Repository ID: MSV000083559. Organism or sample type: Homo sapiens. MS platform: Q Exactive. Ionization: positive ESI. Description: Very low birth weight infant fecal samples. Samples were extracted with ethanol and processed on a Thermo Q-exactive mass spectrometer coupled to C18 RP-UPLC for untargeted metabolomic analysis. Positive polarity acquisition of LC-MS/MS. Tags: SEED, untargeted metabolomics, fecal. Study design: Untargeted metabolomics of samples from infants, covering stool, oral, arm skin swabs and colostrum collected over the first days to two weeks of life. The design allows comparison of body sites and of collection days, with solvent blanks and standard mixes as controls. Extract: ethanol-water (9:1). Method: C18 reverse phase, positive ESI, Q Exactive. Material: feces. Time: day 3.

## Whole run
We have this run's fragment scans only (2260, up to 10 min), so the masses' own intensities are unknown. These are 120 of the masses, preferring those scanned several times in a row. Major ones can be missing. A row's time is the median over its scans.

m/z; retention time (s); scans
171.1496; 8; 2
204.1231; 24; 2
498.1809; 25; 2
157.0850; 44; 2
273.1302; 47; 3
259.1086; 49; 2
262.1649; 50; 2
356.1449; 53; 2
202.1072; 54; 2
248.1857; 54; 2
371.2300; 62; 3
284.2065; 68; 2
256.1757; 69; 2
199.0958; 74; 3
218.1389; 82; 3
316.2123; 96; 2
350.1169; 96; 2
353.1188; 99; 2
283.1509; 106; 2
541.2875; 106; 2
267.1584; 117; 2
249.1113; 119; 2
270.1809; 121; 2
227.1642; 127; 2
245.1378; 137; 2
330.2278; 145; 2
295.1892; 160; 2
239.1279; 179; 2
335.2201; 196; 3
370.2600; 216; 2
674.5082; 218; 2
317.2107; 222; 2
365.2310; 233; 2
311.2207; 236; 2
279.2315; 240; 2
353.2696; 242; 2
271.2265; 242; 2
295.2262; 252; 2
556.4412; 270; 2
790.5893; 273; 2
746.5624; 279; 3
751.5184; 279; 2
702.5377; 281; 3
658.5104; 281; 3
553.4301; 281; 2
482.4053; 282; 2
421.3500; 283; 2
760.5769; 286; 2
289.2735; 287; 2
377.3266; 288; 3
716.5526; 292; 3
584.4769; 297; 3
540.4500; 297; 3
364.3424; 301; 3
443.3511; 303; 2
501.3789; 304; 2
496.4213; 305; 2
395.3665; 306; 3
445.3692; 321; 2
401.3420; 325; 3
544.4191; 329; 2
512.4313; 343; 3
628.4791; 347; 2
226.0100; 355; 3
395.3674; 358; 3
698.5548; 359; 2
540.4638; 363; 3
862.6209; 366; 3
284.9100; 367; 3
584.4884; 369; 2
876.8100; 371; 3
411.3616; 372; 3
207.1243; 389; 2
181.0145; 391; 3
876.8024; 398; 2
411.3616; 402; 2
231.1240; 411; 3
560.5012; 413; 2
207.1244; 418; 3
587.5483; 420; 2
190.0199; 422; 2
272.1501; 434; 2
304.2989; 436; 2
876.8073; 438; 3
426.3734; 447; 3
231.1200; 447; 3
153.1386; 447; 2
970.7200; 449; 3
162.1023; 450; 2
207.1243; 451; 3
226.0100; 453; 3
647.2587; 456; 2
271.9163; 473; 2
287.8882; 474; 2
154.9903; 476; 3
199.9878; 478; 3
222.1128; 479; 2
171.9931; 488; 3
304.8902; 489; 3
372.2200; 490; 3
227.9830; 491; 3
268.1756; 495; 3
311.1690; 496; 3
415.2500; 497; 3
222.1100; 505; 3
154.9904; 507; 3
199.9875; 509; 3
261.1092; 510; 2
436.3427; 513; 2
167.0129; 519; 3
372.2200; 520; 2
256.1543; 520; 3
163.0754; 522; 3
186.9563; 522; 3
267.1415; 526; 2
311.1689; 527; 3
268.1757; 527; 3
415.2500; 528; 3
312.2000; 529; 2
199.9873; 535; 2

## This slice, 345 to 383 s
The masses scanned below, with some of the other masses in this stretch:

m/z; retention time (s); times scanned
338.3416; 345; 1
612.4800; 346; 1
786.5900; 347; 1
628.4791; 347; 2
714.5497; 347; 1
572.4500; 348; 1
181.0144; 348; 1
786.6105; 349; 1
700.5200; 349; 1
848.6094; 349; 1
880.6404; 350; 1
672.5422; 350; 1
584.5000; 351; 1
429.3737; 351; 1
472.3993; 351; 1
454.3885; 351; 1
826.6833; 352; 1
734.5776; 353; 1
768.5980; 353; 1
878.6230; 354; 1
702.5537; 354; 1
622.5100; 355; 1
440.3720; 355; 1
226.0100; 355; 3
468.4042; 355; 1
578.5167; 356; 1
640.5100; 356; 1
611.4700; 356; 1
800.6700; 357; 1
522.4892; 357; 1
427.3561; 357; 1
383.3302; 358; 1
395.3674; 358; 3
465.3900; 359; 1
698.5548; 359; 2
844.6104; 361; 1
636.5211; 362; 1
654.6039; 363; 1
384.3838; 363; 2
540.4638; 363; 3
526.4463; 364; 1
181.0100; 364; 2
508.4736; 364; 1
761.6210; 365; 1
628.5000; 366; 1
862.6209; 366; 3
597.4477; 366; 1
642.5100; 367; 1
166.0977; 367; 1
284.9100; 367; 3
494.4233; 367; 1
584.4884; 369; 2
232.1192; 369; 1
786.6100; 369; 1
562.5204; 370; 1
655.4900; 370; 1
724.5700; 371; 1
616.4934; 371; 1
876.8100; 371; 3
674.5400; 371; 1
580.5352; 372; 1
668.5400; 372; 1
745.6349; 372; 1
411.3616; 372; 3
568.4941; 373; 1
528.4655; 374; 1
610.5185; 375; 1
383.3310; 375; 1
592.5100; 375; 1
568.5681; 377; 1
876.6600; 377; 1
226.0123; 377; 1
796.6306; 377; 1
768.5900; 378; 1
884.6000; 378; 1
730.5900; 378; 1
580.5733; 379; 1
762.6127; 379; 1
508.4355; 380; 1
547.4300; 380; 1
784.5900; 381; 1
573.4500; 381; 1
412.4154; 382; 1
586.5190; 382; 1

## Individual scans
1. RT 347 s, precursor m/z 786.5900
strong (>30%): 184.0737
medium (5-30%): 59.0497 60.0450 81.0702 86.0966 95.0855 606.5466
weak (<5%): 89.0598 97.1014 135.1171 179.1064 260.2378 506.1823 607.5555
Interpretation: By mass alone: 95.0855 C7H11+, 86.0966 C5H12N+, 81.0702 C6H9+, 60.0450 C2H6NO+, 59.0497 C3H7O+.

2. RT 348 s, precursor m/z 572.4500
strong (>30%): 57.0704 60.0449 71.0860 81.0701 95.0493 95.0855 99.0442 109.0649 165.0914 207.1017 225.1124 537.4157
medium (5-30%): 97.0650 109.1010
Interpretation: Losses from the precursor: H2O + NH3 to 537.4157. Assigned ions: 225.1124 C12H17O4+, 207.1017 C12H15O3+, 95.0493 C6H7O+, 81.0701 C6H9+. Ion formula probably C32H62NO7+.

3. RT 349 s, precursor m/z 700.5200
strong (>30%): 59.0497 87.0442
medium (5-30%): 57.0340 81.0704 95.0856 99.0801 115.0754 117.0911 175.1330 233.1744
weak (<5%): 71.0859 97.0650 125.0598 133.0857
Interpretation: By mass alone: 95.0856 C7H11+, 87.0442 C4H7O2+, 81.0704 C6H9+, 59.0497 C3H7O+, 57.0340 C3H5O+.

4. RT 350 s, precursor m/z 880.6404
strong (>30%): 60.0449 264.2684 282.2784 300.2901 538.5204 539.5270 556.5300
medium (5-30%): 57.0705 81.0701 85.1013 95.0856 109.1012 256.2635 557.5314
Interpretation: By mass alone: 109.1012 C8H13+, 95.0856 C7H11+, 81.0701 C6H9+, 60.0449 C2H6NO+, 57.0705 C4H9+.

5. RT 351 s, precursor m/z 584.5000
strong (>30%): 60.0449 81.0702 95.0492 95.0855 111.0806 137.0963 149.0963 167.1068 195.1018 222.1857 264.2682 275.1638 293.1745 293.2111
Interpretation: Ion formula probably C36H67NNaO3+. This ion alone may not settle the call.

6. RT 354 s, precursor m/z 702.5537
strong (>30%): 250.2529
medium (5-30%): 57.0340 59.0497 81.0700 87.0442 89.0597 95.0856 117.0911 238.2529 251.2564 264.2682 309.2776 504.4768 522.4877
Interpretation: Assigned ions: 250.2529 C17H32N+, 59.0497 C3H7O+. Likely formula C39H75NO9 ([M+H]+, ion C39H76NO9+).

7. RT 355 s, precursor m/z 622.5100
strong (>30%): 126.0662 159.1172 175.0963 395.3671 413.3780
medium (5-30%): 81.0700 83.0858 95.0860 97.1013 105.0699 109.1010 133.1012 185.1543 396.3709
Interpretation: By mass alone: 159.1172 C12H15+, 133.1012 C10H13+, 105.0699 C8H9+, 95.0860 C7H11+, 81.0700 C6H9+.

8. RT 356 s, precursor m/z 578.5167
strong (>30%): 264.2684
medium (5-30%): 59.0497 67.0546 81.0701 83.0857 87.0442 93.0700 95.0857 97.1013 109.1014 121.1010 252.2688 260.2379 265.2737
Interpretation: Peaks explained: 264.2684 C18H34N+, 95.0857 C7H11+, 81.0701 C6H9+. A weak lead: Cer 36:3;O3, C36H67NO4, [M+H]+.

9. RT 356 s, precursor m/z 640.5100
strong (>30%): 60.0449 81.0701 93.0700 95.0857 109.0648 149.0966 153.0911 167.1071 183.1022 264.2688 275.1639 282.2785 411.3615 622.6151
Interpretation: By mass alone: 149.0966 C10H13O+, 95.0857 C7H11+, 93.0700 C7H9+, 81.0701 C6H9+, 60.0449 C2H6NO+.

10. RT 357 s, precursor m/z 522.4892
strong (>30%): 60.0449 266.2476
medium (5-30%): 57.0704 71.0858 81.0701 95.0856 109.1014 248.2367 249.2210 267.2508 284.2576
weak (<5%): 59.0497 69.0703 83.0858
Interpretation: Fragments: 284.2576 C17H34NO2+, 266.2476 C17H32NO+, 248.2367 C17H30N+, 81.0701 C6H9+, 60.0449 C2H6NO+, 57.0704 C4H9+. Likely formula C33H65NO4 ([M+H-H2O]+, ion C33H64NO3+).

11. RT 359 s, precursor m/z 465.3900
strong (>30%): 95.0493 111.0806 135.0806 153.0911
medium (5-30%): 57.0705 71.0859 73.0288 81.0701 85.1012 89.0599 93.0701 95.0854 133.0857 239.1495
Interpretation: By mass alone: 93.0701 C7H9+, 89.0599 C4H9O2+, 73.0288 C3H5O2+, 71.0859 C5H11+, 57.0705 C4H9+. Commonly read as 89.0599 (polyethylene glycol unit), though other structures fit.

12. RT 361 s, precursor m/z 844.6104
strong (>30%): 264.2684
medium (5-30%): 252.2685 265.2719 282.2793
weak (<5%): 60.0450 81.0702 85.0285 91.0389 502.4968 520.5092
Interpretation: Ion formula probably C46H86NO12+. A better scan would help confirm this.

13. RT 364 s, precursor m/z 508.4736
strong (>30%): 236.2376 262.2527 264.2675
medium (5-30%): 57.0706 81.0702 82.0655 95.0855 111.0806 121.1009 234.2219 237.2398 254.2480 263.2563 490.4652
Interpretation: Fragments: 264.2675 C18H34N+, 262.2527 C18H32N+, 236.2376 C16H30N+, 95.0855 C7H11+. A weak lead: Cer 32:2;O2, C32H61NO3, [M+H]+.

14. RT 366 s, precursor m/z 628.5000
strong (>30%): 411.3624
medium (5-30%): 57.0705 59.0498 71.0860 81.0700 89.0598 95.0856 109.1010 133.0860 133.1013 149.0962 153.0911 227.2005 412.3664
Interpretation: Ion formula probably C32H70NO10+. The call may need more than this one scan.

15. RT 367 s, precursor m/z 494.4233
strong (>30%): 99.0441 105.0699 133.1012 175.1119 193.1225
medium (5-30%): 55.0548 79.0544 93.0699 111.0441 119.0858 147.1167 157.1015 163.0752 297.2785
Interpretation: Assigned product ions: 193.1225 C12H17O2+, 133.1012 C10H13+, 99.0441 C5H7O2+. Likely formula C30H52O4 ([M+NH4]+, ion C30H56NO4+).

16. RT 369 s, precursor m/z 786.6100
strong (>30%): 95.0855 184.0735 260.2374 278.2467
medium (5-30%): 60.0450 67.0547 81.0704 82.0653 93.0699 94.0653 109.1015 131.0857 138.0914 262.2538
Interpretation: By mass alone: 109.1015 C8H13+, 95.0855 C7H11+, 93.0699 C7H9+, 82.0653 C5H8N+, 60.0450 C2H6NO+.

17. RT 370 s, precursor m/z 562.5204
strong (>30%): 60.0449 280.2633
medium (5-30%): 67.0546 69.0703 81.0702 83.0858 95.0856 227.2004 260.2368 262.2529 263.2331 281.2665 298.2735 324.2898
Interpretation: Assigned product ions: 298.2735 C18H36NO2+, 280.2633 C18H34NO+, 262.2529 C18H32N+, 60.0449 C2H6NO+. A weak lead: Cer 36:2;O3, C36H69NO4, [M+H-H2O]+.

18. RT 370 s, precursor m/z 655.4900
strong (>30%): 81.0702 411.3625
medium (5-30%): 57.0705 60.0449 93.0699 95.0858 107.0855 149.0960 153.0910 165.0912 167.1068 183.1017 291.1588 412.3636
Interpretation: Ion formula probably C39H68NaO6+.

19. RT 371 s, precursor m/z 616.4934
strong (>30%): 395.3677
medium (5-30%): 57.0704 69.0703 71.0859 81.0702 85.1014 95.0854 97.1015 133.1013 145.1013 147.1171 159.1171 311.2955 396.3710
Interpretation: Ranked ion formulas (unconfirmed): C38H66NO5+ 0.66. If right, neutral C38H62O5, [M+NH4]+. Assuming C38H66NO5+: assigned ions: 395.3677 C29H47+, 311.2955 C20H39O2+, 95.0854 C7H11+, 81.0702 C6H9+, 71.0859 C5H11+, 57.0704 C4H9+.

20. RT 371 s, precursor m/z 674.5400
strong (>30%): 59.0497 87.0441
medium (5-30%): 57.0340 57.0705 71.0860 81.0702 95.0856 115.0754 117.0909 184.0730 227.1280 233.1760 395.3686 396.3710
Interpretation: By mass alone: 95.0856 C7H11+, 87.0441 C4H7O2+, 81.0702 C6H9+, 59.0497 C3H7O+, 57.0340 C3H5O+.

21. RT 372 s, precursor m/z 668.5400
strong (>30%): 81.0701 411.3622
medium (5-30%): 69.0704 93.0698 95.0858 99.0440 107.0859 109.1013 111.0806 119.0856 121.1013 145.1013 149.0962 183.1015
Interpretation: By mass alone: 145.1013 C11H13+, 121.1013 C9H13+, 109.1013 C8H13+, 95.0858 C7H11+, 81.0701 C6H9+.

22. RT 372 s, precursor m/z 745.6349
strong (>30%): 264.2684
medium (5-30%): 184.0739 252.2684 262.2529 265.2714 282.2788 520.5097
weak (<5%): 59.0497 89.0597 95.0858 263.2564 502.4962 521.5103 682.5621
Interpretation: Likely formula C42H81NO8 ([M+NH4]+, ion C42H85N2O8+). A better scan would help confirm this.

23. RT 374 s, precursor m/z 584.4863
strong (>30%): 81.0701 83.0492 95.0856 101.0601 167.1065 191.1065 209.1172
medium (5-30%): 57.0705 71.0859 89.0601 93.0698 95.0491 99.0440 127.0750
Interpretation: By mass alone: 101.0601 C5H9O2+, 95.0856 C7H11+, 93.0698 C7H9+, 81.0701 C6H9+, 71.0859 C5H11+. Ranked ion formulas (unconfirmed): C34H66NO6+ 0.45.

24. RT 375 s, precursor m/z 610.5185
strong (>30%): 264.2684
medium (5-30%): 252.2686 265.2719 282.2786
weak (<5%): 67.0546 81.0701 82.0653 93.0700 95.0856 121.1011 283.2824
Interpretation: Fragment formulas: 282.2786 C18H36NO+, 264.2684 C18H34N+, 252.2686 C17H34N+, 82.0653 C5H8N+. Probably Cer 40:7;O2, C40H67NO3, as [M+H]+.

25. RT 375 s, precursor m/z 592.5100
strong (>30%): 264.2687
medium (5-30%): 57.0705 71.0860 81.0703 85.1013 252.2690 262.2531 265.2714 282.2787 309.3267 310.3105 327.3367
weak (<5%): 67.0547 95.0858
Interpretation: Fragments: 310.3105 C20H40NO+, 264.2687 C18H34N+, 262.2531 C18H32N+, 252.2690 C17H34N+, 85.1013 C6H13+, 57.0705 C4H9+. Probably Cer 40:7;O2, C40H67NO3, as [M+H-H2O]+.

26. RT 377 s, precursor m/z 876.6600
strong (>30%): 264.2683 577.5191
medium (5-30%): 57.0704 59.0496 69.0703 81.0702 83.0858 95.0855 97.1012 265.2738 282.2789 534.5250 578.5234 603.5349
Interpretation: By mass alone: 95.0855 C7H11+, 83.0858 C6H11+, 81.0702 C6H9+, 59.0496 C3H7O+, 57.0704 C4H9+.

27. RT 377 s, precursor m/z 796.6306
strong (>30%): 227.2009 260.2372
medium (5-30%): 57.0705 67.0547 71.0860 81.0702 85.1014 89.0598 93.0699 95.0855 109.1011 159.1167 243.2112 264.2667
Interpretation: By mass alone: 159.1167 C12H15+, 95.0855 C7H11+, 81.0702 C6H9+, 71.0860 C5H11+, 67.0547 C5H7+.

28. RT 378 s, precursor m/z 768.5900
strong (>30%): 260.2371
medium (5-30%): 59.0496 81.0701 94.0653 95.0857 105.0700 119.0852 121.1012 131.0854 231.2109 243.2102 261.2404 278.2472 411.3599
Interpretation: By mass alone: 121.1012 C9H13+, 95.0857 C7H11+, 94.0653 C6H8N+, 81.0701 C6H9+, 59.0496 C3H7O+.

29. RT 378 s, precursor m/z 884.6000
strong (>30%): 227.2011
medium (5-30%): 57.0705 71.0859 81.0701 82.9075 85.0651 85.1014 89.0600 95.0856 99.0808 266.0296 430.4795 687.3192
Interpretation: By mass alone: 95.0856 C7H11+, 89.0600 C4H9O2+, 85.1014 C6H13+, 71.0859 C5H11+, 57.0705 C4H9+.

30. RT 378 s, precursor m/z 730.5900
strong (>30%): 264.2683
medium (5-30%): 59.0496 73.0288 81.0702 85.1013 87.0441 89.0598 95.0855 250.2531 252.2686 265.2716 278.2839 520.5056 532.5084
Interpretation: By mass alone: 95.0855 C7H11+, 87.0441 C4H7O2+, 81.0702 C6H9+, 73.0288 C3H5O2+, 59.0496 C3H7O+. Ranked ion formulas (unconfirmed): C45H81NO4P+ 0.09.

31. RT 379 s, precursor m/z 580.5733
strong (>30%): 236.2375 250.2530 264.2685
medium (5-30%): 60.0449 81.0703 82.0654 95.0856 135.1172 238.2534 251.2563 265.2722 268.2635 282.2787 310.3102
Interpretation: By mass alone: 135.1172 C10H15+, 95.0856 C7H11+, 82.0654 C5H8N+, 81.0703 C6H9+, 60.0449 C2H6NO+.

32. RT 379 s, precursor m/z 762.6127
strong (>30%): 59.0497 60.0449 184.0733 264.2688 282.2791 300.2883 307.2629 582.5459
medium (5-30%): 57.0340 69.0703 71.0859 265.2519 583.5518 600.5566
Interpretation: By mass alone: 71.0859 C5H11+, 69.0703 C5H9+, 60.0449 C2H6NO+, 59.0497 C3H7O+, 57.0340 C3H5O+.

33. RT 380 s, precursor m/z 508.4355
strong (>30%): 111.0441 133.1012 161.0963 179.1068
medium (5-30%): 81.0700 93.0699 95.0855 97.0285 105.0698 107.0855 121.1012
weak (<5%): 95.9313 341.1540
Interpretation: Assigned product ions: 179.1068 C11H15O2+, 161.0963 C11H13O+, 133.1012 C10H13+, 111.0441 C6H7O2+. Likely formula C31H54O4 ([M+NH4]+, ion C31H58NO4+).

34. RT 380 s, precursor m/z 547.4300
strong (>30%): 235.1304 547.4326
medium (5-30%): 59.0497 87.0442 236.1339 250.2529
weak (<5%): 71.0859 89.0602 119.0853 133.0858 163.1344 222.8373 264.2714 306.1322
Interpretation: By mass alone: 87.0442 C4H7O2+, 59.0497 C3H7O+.

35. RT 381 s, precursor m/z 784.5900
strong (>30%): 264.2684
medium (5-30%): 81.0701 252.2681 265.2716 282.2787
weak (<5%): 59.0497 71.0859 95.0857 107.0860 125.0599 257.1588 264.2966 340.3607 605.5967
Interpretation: [M+Na]+ of HexCer 36:0;O4, C42H83NO10. This ion alone may not settle the call.

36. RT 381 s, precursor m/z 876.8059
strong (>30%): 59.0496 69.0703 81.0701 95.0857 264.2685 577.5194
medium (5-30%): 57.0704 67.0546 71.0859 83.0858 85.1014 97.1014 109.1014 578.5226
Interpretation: Ion formula C55H106NO6+; adduct and structure open. A better scan would help confirm this.

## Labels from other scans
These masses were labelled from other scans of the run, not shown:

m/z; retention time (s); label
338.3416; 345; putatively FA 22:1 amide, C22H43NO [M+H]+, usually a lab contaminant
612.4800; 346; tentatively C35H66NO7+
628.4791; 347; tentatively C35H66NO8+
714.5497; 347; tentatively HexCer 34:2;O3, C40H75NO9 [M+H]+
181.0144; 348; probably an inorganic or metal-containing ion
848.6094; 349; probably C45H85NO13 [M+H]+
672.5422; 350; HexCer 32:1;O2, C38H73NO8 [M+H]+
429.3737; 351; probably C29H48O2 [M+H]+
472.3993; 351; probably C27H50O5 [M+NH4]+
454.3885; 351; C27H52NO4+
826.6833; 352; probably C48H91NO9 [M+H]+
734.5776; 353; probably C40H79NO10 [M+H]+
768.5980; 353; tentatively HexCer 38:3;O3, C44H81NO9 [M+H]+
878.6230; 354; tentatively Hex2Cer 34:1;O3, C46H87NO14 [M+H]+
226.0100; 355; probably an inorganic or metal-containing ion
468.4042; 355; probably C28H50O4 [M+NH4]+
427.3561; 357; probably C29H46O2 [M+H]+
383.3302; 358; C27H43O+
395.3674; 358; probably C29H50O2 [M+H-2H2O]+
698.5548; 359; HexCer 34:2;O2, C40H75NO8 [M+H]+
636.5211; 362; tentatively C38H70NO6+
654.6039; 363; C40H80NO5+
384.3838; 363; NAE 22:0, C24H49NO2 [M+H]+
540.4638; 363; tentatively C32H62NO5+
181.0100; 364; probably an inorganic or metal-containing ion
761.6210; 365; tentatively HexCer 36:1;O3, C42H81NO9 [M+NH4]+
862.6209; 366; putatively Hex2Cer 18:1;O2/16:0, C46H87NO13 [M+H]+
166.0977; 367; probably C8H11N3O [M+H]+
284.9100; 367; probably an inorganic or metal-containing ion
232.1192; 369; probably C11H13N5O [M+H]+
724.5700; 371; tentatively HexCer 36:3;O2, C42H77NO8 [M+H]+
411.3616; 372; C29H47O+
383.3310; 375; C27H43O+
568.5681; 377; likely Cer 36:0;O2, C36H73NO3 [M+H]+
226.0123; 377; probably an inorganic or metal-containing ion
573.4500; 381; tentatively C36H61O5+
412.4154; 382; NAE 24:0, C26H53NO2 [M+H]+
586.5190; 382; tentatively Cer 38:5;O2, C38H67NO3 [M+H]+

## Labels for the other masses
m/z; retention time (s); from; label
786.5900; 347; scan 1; unknown
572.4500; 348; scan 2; tentatively C32H62NO7+
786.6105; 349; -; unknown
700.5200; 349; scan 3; unknown
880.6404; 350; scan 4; unknown
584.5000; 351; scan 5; tentatively C36H67NNaO3+
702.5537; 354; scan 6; probably C39H75NO9 [M+H]+
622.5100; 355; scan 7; unknown
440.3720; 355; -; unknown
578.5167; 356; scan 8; tentatively Cer 36:3;O3, C36H67NO4 [M+H]+
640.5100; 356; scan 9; unknown
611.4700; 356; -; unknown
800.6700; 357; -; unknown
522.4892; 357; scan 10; probably C33H65NO4 [M+H-H2O]+
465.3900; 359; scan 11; unknown
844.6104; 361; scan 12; tentatively C46H86NO12+
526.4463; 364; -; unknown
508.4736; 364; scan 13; tentatively Cer 32:2;O2, C32H61NO3 [M+H]+
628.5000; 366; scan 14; tentatively C32H70NO10+
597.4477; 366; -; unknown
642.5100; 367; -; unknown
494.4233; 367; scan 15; probably C30H52O4 [M+NH4]+
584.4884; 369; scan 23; unknown
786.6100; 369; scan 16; unknown
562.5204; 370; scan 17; tentatively Cer 36:2;O3, C36H69NO4 [M+H-H2O]+
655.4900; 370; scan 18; tentatively C39H68NaO6+
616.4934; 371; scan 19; unknown
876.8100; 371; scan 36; probably C55H106NO6+
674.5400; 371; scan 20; unknown
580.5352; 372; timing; probably [M+H]+ of the molecule that gives 562.5204 (tentatively Cer 36:2;O3)
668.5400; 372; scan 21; unknown
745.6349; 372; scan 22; probably C42H81NO8 [M+NH4]+
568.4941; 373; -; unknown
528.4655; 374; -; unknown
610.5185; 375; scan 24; likely Cer 40:7;O2, C40H67NO3 [M+H]+
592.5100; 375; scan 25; likely Cer 40:7;O2, C40H67NO3 [M+H-H2O]+
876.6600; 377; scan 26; unknown
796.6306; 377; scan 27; unknown
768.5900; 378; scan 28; unknown
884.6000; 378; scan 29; unknown
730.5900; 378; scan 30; unknown
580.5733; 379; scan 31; unknown
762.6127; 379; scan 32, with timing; probably [M+H]+ of the molecule that gives 784.5900 (likely HexCer 36:0;O4)
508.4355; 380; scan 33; probably C31H54O4 [M+NH4]+
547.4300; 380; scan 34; unknown
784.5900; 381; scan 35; likely HexCer 36:0;O4, C42H83NO10 [M+Na]+

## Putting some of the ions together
- At 370 s, 2 masses probably come from one molecule, tentatively Cer 36:2;O3 (C36H69NO4): 562.5204 [M+H-H2O]+ and 580.5352 [M+H]+.
- At 381 s, 2 masses probably come from one molecule, likely HexCer 36:0;O4 (C42H83NO10): 784.5900 [M+Na]+ and 762.6127 [M+H]+.